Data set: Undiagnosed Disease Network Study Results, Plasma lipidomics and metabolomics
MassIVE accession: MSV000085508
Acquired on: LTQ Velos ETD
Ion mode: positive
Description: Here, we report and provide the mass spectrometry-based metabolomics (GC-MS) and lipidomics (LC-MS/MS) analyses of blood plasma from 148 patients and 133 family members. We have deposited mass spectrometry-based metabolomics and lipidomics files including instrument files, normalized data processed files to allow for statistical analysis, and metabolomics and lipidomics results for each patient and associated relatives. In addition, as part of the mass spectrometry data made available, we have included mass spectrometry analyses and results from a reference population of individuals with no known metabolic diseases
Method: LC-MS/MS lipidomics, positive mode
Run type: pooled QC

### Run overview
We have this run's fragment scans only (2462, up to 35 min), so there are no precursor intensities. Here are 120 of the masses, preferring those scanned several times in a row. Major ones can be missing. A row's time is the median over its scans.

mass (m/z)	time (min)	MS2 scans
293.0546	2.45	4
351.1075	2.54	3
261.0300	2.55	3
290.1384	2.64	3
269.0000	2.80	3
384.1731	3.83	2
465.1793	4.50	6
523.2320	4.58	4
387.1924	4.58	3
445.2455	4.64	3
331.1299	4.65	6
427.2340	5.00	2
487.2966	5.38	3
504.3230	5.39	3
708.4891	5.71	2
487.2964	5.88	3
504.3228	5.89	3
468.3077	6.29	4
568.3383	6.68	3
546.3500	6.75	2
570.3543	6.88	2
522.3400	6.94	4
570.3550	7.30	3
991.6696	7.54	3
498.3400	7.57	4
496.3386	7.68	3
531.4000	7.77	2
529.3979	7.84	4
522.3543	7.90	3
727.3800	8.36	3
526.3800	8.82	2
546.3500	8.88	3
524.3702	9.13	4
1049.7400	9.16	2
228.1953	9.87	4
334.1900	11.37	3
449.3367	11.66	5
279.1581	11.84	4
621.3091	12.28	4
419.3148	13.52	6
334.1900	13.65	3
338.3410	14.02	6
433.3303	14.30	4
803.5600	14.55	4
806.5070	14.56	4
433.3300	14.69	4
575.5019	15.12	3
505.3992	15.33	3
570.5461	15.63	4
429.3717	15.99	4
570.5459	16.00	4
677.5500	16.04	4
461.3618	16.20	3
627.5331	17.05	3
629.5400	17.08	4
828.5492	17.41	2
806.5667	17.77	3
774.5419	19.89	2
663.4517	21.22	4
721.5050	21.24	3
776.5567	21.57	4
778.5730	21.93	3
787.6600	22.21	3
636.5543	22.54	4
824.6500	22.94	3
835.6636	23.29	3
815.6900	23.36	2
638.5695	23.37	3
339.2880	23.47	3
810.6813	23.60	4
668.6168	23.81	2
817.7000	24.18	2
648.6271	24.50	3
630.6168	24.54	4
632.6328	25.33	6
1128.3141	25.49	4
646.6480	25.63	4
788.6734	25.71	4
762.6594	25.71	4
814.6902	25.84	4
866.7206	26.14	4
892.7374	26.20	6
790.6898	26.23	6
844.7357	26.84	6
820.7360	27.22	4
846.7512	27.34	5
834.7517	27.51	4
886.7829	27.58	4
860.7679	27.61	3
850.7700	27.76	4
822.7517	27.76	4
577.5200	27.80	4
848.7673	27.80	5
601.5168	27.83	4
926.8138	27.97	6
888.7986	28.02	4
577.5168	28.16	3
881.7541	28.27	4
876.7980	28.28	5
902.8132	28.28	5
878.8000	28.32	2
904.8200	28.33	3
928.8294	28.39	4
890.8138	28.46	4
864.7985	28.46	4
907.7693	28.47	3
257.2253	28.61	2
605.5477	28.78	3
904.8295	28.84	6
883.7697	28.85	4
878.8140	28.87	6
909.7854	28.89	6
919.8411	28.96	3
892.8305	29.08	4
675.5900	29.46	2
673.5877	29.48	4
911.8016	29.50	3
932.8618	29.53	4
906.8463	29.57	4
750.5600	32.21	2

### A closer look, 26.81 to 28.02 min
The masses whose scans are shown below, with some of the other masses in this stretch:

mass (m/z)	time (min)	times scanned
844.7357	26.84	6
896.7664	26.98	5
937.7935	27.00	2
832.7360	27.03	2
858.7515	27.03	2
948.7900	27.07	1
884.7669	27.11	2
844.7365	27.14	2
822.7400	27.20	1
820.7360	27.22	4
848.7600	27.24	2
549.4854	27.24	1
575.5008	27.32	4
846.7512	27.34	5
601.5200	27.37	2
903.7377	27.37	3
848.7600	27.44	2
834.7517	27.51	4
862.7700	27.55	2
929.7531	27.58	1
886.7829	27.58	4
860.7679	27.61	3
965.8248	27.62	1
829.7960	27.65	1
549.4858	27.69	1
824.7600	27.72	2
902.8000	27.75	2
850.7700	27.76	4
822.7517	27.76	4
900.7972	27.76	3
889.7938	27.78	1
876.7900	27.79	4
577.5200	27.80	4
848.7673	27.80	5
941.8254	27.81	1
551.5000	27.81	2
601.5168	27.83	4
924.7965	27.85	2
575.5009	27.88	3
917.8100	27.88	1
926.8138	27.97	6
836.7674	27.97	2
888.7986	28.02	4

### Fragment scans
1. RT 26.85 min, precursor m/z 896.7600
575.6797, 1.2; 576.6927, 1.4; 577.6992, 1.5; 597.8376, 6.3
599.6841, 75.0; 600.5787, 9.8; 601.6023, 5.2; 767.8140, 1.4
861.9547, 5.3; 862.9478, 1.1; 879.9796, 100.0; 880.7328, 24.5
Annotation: Best ion formula, uncertain: C57H100NO6+. What was isolated is the M+2 isotope of that ion.

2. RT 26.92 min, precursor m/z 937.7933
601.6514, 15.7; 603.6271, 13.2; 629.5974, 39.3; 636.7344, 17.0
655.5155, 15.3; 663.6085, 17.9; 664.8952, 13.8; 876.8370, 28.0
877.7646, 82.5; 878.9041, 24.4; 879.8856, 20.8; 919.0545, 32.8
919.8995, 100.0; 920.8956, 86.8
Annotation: Best ion formula, uncertain: C59H105N2O6+. Another ion of the same compound would help confirm this.

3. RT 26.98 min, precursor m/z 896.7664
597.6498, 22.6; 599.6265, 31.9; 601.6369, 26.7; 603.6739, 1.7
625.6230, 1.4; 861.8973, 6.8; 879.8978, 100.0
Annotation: Best ion formula, uncertain: C57H102NO6+. Some main peaks are unassigned, so the spectrum may be mixed.

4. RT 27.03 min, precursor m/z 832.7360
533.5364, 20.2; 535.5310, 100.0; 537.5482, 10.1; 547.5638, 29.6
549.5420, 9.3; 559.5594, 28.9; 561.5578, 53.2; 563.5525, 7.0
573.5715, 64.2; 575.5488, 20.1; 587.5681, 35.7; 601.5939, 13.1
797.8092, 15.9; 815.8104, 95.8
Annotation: Best ion formula, uncertain: C52H98NO6+.

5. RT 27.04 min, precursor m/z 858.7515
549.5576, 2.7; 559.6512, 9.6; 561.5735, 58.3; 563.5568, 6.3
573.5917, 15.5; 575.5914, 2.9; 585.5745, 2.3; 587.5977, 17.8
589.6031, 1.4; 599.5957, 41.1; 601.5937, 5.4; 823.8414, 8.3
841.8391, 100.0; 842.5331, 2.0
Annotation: The ion is C54H100NO6+. A better scan would help confirm this.

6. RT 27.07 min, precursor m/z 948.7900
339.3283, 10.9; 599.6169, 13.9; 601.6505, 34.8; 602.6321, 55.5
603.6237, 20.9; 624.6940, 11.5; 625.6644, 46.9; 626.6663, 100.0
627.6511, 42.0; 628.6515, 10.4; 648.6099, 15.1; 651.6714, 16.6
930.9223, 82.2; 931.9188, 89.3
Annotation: Best ion formula, uncertain: C61H104NO6+. What was isolated is the M+2 isotope of that ion.

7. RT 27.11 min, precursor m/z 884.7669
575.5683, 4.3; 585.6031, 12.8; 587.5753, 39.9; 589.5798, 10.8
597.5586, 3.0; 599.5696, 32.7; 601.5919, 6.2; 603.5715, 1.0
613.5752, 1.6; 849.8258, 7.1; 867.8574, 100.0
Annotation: Best ion formula, uncertain: C56H102NO6+. A better scan would help confirm this. Some main peaks are unassigned, so the spectrum may be mixed.

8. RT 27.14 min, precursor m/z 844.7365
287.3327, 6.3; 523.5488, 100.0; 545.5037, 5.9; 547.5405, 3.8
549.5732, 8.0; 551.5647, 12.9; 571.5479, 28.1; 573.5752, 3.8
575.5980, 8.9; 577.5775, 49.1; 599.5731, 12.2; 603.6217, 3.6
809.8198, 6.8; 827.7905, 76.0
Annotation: The ion is C53H98NO6+. A better scan would help confirm this.

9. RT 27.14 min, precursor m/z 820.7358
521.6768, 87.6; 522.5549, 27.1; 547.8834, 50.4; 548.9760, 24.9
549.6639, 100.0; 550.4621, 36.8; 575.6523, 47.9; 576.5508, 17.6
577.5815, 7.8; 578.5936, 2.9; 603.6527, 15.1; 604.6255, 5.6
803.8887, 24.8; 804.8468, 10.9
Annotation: The ion is C51H98NO6+. A better scan would help confirm this.

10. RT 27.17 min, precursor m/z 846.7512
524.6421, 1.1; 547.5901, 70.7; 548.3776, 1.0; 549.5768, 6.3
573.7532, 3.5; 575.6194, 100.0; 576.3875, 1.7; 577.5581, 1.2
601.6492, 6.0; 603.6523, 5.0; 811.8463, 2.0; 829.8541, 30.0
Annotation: The ion is C53H100NO6+. A better scan would help confirm this.

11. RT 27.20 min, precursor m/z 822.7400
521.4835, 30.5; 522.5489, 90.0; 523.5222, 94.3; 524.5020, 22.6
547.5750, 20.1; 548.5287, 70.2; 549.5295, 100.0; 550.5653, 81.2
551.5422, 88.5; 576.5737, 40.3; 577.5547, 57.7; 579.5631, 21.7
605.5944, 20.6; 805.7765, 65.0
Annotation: Best ion formula, uncertain: C51H98NO6+. What was isolated is the M+2 isotope of that ion.

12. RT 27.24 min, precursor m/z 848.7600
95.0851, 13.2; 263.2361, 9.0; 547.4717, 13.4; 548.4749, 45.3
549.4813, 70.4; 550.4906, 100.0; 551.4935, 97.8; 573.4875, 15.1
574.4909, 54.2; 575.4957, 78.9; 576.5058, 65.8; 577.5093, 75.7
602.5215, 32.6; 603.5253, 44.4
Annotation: The ion is C53H100NO6+. What was isolated is the M+2 isotope of that ion.

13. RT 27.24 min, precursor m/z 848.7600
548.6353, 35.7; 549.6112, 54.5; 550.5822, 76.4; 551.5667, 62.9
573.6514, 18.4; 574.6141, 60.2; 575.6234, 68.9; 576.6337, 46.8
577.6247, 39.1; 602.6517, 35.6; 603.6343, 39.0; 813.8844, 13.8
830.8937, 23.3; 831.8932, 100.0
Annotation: The ion is C53H100NO6+. What was isolated is the M+2 isotope of that ion.

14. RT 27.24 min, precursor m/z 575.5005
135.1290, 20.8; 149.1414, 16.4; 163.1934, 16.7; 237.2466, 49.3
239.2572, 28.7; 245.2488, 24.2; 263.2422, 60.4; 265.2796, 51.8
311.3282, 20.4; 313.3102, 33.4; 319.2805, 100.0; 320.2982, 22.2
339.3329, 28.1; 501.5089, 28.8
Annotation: Best ion formula, uncertain: C37H67O4+. A better scan would help confirm this.

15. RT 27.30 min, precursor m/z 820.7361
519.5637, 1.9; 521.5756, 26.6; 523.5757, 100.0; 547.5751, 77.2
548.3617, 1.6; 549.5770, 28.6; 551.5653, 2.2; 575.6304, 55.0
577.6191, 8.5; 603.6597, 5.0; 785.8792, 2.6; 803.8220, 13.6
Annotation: Best ion formula, uncertain: C51H98NO6+. A better scan would help confirm this.

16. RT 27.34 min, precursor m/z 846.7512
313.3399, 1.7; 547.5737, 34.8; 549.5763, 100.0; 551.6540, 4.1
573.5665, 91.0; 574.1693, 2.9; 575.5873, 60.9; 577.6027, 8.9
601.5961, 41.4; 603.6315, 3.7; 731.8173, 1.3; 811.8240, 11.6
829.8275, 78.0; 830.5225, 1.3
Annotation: Best ion formula, uncertain: C53H100NO6+.

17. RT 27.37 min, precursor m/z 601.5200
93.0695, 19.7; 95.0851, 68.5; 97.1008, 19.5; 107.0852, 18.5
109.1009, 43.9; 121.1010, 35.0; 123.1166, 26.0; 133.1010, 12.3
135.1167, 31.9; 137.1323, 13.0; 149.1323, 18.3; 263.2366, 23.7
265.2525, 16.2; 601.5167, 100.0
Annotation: Ion C39H69O4+, likely [M+H-H2O]+ of C39H70O5; structure open. Confidence 0.85.

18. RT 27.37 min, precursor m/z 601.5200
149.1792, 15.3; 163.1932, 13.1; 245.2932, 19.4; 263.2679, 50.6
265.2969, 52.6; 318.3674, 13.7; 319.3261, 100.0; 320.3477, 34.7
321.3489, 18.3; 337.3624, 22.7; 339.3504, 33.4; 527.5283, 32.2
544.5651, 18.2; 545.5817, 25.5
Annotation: Best ion formula, uncertain: C39H69O4+. A better scan would help confirm this.

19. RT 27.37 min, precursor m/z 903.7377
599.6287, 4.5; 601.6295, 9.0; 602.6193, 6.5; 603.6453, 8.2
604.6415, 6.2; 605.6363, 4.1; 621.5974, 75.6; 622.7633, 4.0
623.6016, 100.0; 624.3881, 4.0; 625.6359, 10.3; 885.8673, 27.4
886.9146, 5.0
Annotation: The ion is C57H100NaO6+. A better scan would help confirm this.

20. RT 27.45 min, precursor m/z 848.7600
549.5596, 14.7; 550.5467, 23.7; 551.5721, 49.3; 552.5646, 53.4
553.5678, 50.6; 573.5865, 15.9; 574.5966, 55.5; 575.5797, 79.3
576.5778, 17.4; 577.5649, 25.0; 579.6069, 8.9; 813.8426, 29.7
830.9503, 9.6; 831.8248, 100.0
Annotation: Best ion formula, uncertain: C53H100NO6+. What was isolated is the M+2 isotope of that ion.

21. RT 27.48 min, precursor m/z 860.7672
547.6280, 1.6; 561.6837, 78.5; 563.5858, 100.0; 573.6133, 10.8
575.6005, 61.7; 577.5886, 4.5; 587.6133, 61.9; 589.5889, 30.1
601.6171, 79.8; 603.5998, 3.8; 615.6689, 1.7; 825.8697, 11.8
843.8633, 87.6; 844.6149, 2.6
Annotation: The ion is C54H102NO6+. A better scan would help confirm this.

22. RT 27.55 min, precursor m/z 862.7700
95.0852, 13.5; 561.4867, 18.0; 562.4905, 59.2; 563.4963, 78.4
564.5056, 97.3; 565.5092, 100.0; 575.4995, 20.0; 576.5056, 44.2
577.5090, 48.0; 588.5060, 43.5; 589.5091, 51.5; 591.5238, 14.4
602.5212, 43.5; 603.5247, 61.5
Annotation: Best ion formula, uncertain: C54H102NO6+. What was isolated is the M+2 isotope of that ion.

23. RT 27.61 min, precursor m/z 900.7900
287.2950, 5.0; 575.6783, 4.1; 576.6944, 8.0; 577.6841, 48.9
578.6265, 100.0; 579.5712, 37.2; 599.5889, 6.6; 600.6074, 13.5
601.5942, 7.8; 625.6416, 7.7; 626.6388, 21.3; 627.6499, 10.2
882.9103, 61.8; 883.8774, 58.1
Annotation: Best ion formula, uncertain: C57H104NO6+. What was isolated is the M+2 isotope of that ion.

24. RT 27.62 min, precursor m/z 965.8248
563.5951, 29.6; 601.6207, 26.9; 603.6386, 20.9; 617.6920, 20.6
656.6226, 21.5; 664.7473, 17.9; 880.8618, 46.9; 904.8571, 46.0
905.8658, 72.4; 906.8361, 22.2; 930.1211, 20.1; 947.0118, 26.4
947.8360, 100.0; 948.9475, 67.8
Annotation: Best ion formula, uncertain: C61H109N2O6+. Another ion of the same compound would help confirm this.

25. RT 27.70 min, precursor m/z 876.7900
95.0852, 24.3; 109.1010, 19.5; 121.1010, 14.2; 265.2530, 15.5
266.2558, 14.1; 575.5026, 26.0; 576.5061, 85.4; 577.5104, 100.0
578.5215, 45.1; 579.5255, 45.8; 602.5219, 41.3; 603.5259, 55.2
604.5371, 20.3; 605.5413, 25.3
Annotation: Best ion formula, uncertain: C55H104NO6+. What was isolated is the M+2 isotope of that ion.

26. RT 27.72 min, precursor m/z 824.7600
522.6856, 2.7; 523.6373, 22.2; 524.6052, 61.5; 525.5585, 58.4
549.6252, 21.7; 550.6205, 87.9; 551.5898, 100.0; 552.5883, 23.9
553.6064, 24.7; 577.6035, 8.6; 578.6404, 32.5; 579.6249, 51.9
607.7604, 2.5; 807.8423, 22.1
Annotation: Best ion formula, uncertain: C51H100NO6+. What was isolated is the M+2 isotope of that ion.

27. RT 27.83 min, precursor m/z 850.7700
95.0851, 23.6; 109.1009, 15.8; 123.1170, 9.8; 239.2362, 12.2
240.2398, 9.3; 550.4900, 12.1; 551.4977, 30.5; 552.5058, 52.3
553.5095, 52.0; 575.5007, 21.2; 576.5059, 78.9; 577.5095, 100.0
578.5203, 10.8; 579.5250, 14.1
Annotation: Best ion formula, uncertain: C53H102NO6+. What was isolated is the M+2 isotope of that ion.

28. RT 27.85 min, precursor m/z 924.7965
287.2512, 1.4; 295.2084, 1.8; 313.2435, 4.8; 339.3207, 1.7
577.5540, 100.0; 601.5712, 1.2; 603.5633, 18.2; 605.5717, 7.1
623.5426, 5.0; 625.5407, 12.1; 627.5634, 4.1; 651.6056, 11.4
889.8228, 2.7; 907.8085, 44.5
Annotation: Best ion formula, uncertain: C59H106NO6+.

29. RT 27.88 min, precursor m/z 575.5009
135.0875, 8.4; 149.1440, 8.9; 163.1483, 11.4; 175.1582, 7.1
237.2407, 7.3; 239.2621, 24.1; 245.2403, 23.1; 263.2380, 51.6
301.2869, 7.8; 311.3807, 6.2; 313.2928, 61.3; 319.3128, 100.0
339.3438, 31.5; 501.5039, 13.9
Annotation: The ion is C37H67O4+. A better scan would help confirm this.

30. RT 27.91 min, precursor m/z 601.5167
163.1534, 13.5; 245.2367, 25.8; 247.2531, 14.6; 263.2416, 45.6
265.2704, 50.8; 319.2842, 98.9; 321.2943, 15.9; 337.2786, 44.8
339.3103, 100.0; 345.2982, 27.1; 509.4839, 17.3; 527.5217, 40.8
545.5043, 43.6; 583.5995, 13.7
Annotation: Best ion formula, uncertain: C39H69O4+.

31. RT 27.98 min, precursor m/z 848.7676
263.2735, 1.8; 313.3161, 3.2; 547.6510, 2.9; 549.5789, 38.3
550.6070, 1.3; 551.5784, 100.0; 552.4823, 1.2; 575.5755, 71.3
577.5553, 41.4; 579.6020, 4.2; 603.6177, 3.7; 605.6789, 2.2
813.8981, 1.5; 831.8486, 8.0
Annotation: The ion is C53H102NO6+. A better scan would help confirm this.

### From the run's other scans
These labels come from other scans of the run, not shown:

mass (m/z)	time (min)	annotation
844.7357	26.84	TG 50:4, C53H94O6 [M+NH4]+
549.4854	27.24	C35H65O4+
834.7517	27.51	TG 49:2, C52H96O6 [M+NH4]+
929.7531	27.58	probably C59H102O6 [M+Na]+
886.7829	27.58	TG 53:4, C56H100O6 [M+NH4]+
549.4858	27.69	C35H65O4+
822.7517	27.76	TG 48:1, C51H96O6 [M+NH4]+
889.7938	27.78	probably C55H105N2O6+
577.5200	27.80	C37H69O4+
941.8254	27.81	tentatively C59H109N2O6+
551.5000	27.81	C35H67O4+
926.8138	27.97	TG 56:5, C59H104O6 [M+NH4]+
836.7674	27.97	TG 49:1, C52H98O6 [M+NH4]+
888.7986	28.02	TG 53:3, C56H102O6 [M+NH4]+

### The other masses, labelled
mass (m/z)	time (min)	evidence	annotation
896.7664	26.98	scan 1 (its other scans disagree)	perhaps an isotope peak of C57H100NO6+
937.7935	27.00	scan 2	tentatively C59H105N2O6+
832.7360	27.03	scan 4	tentatively C52H98NO6+
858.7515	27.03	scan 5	probably C54H100NO6+
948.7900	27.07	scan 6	perhaps an isotope peak of C61H104NO6+
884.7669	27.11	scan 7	tentatively C56H102NO6+ (the spectrum may be mixed)
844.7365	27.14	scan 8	probably C53H98NO6+
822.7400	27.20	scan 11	perhaps an isotope peak of C51H98NO6+
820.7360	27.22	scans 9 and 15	probably C51H98NO6+
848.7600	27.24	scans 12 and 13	perhaps an isotope peak of C53H100NO6+
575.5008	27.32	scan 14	tentatively C37H67O4+
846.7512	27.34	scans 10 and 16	probably C53H100NO6+
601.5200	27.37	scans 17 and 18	probably C39H70O5 [M+H-H2O]+
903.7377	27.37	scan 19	probably C57H100NaO6+
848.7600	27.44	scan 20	perhaps an isotope peak of C53H100NO6+
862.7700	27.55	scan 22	perhaps an isotope peak of C54H102NO6+
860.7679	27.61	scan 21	probably C54H102NO6+
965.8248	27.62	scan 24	tentatively C61H109N2O6+
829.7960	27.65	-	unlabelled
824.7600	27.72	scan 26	perhaps an isotope peak of C51H100NO6+
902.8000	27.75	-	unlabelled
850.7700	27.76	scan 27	perhaps an isotope peak of C53H102NO6+
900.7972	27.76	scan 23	perhaps an isotope peak of C57H104NO6+
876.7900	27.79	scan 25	perhaps an isotope peak of C55H104NO6+
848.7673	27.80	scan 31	probably C53H102NO6+
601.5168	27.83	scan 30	tentatively C39H69O4+
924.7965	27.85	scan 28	tentatively C59H106NO6+
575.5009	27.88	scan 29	probably C37H67O4+
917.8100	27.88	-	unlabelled